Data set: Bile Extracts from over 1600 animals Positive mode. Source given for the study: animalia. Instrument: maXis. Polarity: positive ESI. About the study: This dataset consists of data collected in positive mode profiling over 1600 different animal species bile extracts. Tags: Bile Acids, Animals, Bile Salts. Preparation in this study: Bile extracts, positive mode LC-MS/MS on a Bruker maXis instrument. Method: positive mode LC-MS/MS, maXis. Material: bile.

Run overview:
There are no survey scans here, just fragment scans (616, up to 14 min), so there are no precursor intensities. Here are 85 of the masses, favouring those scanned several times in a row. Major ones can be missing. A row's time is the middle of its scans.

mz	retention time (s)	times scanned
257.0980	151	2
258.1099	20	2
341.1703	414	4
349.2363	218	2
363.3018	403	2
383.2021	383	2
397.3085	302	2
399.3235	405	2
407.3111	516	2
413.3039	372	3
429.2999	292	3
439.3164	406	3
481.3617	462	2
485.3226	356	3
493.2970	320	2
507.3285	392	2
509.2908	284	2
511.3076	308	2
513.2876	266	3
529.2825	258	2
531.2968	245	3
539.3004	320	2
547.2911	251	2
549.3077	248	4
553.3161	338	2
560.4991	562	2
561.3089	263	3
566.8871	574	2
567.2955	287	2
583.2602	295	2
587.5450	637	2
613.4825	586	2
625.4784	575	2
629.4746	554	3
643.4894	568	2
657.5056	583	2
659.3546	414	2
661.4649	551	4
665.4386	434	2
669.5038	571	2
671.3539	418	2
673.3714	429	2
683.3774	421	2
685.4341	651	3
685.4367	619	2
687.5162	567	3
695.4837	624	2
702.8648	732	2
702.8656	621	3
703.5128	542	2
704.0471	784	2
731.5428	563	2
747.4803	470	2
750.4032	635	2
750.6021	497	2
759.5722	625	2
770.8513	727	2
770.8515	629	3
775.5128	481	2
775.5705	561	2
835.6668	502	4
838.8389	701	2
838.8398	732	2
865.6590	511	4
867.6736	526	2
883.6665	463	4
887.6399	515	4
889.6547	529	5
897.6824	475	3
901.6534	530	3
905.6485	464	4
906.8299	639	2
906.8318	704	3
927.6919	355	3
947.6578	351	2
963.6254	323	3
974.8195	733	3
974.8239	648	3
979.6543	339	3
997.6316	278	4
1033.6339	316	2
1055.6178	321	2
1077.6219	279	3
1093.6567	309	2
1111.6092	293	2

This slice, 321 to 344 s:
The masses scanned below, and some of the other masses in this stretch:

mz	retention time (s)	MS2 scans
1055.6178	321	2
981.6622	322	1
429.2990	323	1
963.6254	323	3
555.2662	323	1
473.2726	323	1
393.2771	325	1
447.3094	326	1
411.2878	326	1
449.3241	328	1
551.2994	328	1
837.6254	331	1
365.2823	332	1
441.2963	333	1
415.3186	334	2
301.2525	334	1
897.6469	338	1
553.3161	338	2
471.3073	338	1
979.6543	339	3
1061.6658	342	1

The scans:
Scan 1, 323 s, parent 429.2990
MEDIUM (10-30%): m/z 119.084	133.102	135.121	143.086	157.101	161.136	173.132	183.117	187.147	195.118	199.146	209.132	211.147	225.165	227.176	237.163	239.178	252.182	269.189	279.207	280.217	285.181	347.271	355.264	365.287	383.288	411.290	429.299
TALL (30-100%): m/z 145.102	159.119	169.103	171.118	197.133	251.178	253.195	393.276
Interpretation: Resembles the [M+H-2H2O]+ spectrum of Varanic acid (CC(CCC(O)C(C)C(=O)O)C1CCC2C3C(O)CC4CC(O)CCC4(C)C3CC(O)C12C, m/z 431.3156); the precursor differs by -H2. Ion formula C27H41O4+. The formula is firmer than the structure.
Fragment ions:
119.084 = C9H11+
133.102 = C10H13+
143.086 = C11H11+
145.102 = C11H13+
157.101 = C12H13+
171.118 = C13H15+
173.132 = C13H17+
183.117 = C14H15+
187.147 = C14H19+
195.118 = C15H15+
197.133 = C15H17+
199.146 = C15H19+
209.132 = C16H17+
211.147 = C16H19+
225.165 = C17H21+
237.163 = C18H21+
239.178 = C18H23+
251.178 = C19H23+
253.195 = C19H25+
393.276 = C27H37O2+ (2 H2O lost)
411.290 = C27H39O3+ (H2O lost)
429.299 = C27H41O4+ (precursor)

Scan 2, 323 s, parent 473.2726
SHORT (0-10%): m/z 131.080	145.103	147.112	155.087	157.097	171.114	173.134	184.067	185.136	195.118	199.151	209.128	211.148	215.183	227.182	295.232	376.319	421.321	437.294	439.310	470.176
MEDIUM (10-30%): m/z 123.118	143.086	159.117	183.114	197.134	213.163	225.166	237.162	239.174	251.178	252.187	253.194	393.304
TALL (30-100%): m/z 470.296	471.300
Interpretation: Neutral losses: HPO3 to 393.304. Low-mass fragments fit 159.117 C12H15+, 131.080 C5H11N2O2+, 123.118 C9H15+. No confident formula. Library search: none.

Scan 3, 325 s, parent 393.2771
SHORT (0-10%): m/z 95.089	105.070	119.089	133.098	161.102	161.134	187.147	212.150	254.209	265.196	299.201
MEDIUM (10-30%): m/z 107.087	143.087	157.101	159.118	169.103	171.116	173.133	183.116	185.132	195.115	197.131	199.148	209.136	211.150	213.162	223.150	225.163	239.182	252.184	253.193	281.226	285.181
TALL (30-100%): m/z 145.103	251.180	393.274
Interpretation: Low-mass fragments fit 173.133 C13H17+, 157.101 C12H13+, 105.070 C8H9+. No confident formula. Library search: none.

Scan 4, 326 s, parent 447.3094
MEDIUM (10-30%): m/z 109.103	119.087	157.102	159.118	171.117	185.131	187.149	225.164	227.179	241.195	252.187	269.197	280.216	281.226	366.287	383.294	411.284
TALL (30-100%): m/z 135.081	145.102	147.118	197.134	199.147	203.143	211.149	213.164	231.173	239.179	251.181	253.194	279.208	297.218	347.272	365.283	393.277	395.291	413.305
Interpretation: Tentative composition C27H43O5+. Estimated probability 0.88.
Fragment ions:
135.081 = C9H11O+
145.102 = C11H13+
147.118 = C11H15+
157.102 = C12H13+
159.118 = C12H15+
171.117 = C13H15+
185.131 = C14H17+
187.149 = C14H19+
197.134 = C15H17+
199.147 = C15H19+
203.143 = C14H19O+
211.149 = C16H19+
213.164 = C16H21+
225.164 = C17H21+
227.179 = C17H23+
231.173 = C16H23O+
239.179 = C18H23+
241.195 = C18H25+
253.194 = C19H25+
281.226 = C21H29+
297.218 = C21H29O+
347.272 = C26H35+
365.283 = C26H37O+
383.294 = C26H39O2+ (CH2O2 + H2O lost)
393.277 = C27H37O2+ (3 H2O lost)

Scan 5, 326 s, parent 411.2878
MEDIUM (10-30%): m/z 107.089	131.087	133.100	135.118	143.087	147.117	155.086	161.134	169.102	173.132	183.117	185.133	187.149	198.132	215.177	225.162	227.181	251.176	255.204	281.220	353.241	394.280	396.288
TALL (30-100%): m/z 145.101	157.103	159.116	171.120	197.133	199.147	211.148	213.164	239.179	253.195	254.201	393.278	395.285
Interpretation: Tentative composition C27H39O3+. Another ion of the same compound would help confirm this. Estimated probability 0.90.
Fragment ions:
131.087 = C10H11+
133.100 = C10H13+
145.101 = C11H13+
147.117 = C11H15+
155.086 = C12H11+
159.116 = C12H15+
169.102 = C13H13+
173.132 = C13H17+
183.117 = C14H15+
185.133 = C14H17+
187.149 = C14H19+
197.133 = C15H17+
199.147 = C15H19+
211.148 = C16H19+
213.164 = C16H21+
215.177 = C16H23+
225.162 = C17H21+
227.181 = C17H23+
239.179 = C18H23+
253.195 = C19H25+
393.278 = C27H37O2+ (H2O lost)

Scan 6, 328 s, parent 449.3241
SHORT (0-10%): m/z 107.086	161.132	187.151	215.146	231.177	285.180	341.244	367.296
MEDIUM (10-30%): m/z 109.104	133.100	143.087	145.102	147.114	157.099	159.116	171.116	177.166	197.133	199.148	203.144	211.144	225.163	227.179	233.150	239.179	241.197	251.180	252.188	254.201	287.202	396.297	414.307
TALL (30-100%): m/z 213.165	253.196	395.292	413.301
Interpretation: The ion is C27H45O5+. Estimated probability 1.00.
Candidates, with the chance of each:
CC(CCCC(C)C1C(O)CC2C3C(O)CC4CC(O)CCC4(C)C3CC(O)C21C)C(=O)O as [M+H-H2O]+ 0.13
C=CCC1C(O)C2C(CC(O)C3(C)C(C(C)CCC(=O)O)CCC23)C2(C)CCC(O)CC12 as [M+H]+ 0.04
something else 0.83
Fragment ions:
107.086 = C8H11+
133.100 = C10H13+
143.087 = C11H11+
145.102 = C11H13+
159.116 = C12H15+
161.132 = C12H17+
171.116 = C13H15+
197.133 = C15H17+
199.148 = C15H19+
203.144 = C14H19O+
213.165 = C16H21+
225.163 = C17H21+
227.179 = C17H23+
239.179 = C18H23+
241.197 = C18H25+
287.202 = C19H27O2+
367.296 = C26H39O+
395.292 = C27H39O2+ (3 H2O lost)
413.301 = C27H41O3+ (2 H2O lost)

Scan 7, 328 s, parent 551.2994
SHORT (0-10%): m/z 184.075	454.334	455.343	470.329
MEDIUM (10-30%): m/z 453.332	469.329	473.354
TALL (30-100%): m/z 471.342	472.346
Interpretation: Ion C28H48NaO7S+, likely [M+Na]+ of C28H48O7S; structure open. Estimated probability 0.97.
Fragment ions:
453.332 = C28H46NaO3+ (H2O4S lost)
469.329 = C28H46NaO4+ (H2O3S lost)
471.342 = C28H48NaO4+ (SO3 lost)

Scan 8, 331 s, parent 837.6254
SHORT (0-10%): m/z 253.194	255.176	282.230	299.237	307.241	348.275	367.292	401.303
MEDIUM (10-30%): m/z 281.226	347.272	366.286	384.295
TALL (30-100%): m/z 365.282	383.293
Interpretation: Tentative composition C52H85O8+. Another ion of the same compound would help confirm this. Estimated probability 0.86.
Fragment ions:
253.194 = C19H25+
281.226 = C21H29+
299.237 = C21H31O+
307.241 = C23H31+
347.272 = C26H35+
365.282 = C26H37O+
383.293 = C26H39O2+
401.303 = C26H41O3+

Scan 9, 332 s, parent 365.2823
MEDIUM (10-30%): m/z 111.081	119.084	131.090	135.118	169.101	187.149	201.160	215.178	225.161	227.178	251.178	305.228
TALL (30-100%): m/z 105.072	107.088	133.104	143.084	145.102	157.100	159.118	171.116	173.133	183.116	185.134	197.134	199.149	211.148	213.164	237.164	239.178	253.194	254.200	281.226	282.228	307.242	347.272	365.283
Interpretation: Tentative composition C26H37O+. Another ion of the same compound would help confirm this. Estimated probability 0.56.
Fragment ions:
111.081 = C7H11O+
119.084 = C9H11+
135.118 = C10H15+
143.084 = C11H11+
145.102 = C11H13+
157.100 = C12H13+
169.101 = C13H13+
171.116 = C13H15+
173.133 = C13H17+
183.116 = C14H15+
185.134 = C14H17+
187.149 = C14H19+
199.149 = C15H19+
211.148 = C16H19+
213.164 = C16H21+
215.178 = C16H23+
227.178 = C17H23+
237.164 = C18H21+
239.178 = C18H23+
251.178 = C19H23+
253.194 = C19H25+
281.226 = C21H29+ (C5H8O lost)
305.228 = C23H29+ (C3H8O lost)
307.242 = C23H31+ (C3H6O lost)
347.272 = C26H35+ (H2O lost)
365.283 = C26H37O+ (precursor)

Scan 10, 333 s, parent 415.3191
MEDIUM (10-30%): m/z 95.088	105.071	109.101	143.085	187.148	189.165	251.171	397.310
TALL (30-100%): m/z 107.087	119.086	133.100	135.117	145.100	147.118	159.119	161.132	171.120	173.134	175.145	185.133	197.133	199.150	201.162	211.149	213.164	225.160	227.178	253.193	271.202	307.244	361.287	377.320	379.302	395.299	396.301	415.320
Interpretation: The ion is C27H43O3+. This scan alone may not settle the call. Estimated probability 0.97.
Fragment ions:
105.071 = C8H9+
109.101 = C8H13+
119.086 = C9H11+
133.100 = C10H13+
135.117 = C10H15+
143.085 = C11H11+
145.100 = C11H13+
147.118 = C11H15+
161.132 = C12H17+
173.134 = C13H17+
185.133 = C14H17+
187.148 = C14H19+
197.133 = C15H17+
201.162 = C15H21+
211.149 = C16H19+
213.164 = C16H21+
227.178 = C17H23+
253.193 = C19H25+
361.287 = C27H37+ (3 H2O lost)
379.302 = C27H39O+ (2 H2O lost)
397.310 = C27H41O2+ (H2O lost)
415.320 = C27H43O3+ (precursor)

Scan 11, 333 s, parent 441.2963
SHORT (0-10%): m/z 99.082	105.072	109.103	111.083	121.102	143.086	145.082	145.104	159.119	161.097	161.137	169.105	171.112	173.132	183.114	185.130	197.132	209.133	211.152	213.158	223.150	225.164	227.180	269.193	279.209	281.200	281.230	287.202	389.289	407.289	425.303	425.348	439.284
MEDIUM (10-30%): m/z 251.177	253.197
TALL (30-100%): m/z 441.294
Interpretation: Low-mass fragments fit 173.132 C13H17+, 121.102 C9H13+, 99.082 C6H11O+. No confident formula. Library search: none.

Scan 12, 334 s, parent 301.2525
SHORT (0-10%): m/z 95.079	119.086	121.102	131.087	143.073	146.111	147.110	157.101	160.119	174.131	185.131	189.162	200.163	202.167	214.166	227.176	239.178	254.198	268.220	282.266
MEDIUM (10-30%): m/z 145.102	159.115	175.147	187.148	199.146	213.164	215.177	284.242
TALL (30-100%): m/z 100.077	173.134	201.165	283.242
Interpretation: The ion is C21H33O+. Estimated probability 0.98.
Fragment ions:
119.086 = C9H11+
145.102 = C11H13+
159.115 = C12H15+
175.147 = C13H19+
185.131 = C14H17+
187.148 = C14H19+
189.162 = C14H21+
201.165 = C15H21+
213.164 = C16H21+ (C5H12O lost)
215.177 = C16H23+ (C5H10O lost)
239.178 = C18H23+
283.242 = C21H31+ (H2O lost)

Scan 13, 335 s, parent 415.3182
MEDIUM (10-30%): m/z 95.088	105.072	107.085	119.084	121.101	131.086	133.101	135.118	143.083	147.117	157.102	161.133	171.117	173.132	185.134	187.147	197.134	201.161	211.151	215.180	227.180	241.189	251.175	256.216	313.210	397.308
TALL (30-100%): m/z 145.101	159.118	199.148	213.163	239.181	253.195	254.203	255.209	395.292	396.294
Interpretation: The ion is C27H43O3+. Estimated probability 1.00.
Fragment ions:
107.085 = C8H11+
119.084 = C9H11+
121.101 = C9H13+
131.086 = C10H11+
133.101 = C10H13+
135.118 = C10H15+
145.101 = C11H13+
147.117 = C11H15+
157.102 = C12H13+
159.118 = C12H15+
161.133 = C12H17+
171.117 = C13H15+
173.132 = C13H17+
185.134 = C14H17+
187.147 = C14H19+
197.134 = C15H17+
199.148 = C15H19+
213.163 = C16H21+
215.180 = C16H23+
227.180 = C17H23+
239.181 = C18H23+
253.195 = C19H25+
255.209 = C19H27+
397.308 = C27H41O2+ (H2O lost)

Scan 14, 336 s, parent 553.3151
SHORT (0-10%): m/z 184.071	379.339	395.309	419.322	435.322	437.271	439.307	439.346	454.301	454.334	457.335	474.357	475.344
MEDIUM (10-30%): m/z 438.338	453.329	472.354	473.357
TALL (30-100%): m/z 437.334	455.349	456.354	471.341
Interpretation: Ion C28H50NaO7S+, likely [M+Na]+ of C28H50O7S; structure open. Estimated probability 0.93. Likely class: Steroids and steroid derivatives.
Fragment ions:
419.322 = C23H47O4S+
435.322 = C25H48NaO2S+
455.349 = C28H48NaO3+ (H2O4S lost)
471.341 = C28H48NaO4+ (H2O3S lost)
473.357 = C28H50NaO4+ (SO3 lost)

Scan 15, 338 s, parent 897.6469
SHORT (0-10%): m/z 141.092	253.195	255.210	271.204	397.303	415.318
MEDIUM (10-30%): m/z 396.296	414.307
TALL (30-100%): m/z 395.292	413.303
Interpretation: Tentative composition C54H89O10+. Estimated probability 0.61.
Candidates for C27H44O5 [2M+H]+, with the chance of each:
CC1CCC(C(C)C2CCC3C4C(O)CC5CC(O)CCC5(C)C4CC(O)C23C)OC1=O 0.08
CC(=CCCC(C)C1CCC2C3C(O)CC4CC(O)CCC4(C)C3CC(O)C12C)C(=O)O 0.07
something else 0.85
Fragment ions:
253.195 = C19H25+
255.210 = C19H27+
271.204 = C19H27O+
395.292 = C27H39O2+
413.303 = C27H41O3+
415.318 = C27H43O3+

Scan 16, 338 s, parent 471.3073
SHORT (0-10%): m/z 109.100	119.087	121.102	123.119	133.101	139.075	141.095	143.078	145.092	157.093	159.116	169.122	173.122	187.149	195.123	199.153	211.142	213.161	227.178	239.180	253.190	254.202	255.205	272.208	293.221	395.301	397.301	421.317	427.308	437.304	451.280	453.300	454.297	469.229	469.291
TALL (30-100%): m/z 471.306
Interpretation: Tentative composition C27H44NaO5+. This scan alone may not settle the call.

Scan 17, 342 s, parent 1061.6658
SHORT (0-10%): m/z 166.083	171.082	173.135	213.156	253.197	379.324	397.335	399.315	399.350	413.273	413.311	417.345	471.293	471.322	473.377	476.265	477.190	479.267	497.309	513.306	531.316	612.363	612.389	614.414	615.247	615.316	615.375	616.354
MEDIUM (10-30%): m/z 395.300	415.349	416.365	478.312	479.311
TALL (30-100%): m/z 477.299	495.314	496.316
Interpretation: The ion is C56H101O14S2+. Another ion of the same compound would help confirm this. Estimated probability 0.91.
Fragment ions:
173.135 = C10H21S+
399.350 = C24H47O4+
413.311 = C24H45O3S+
471.322 = C33H43O2+
479.311 = C31H43O4+

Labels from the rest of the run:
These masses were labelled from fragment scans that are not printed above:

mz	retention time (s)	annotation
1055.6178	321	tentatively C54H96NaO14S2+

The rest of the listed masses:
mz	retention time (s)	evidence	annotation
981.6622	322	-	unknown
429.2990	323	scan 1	C27H41O4+
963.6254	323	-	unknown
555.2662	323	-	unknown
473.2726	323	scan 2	unknown
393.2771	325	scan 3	unknown
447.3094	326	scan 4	tentatively C27H43O5+
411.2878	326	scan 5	tentatively C27H39O3+
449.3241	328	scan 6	C27H45O5+
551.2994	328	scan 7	probably C28H48O7S [M+Na]+
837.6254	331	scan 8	tentatively C52H85O8+
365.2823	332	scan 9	tentatively C26H37O+
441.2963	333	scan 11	unknown
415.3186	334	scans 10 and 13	probably C27H43O3+
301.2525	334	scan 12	C21H33O+
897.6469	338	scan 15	tentatively C54H89O10+
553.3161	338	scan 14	probably C28H50O7S [M+Na]+
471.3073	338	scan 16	tentatively C27H44NaO5+
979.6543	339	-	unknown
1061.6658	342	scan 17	probably C56H101O14S2+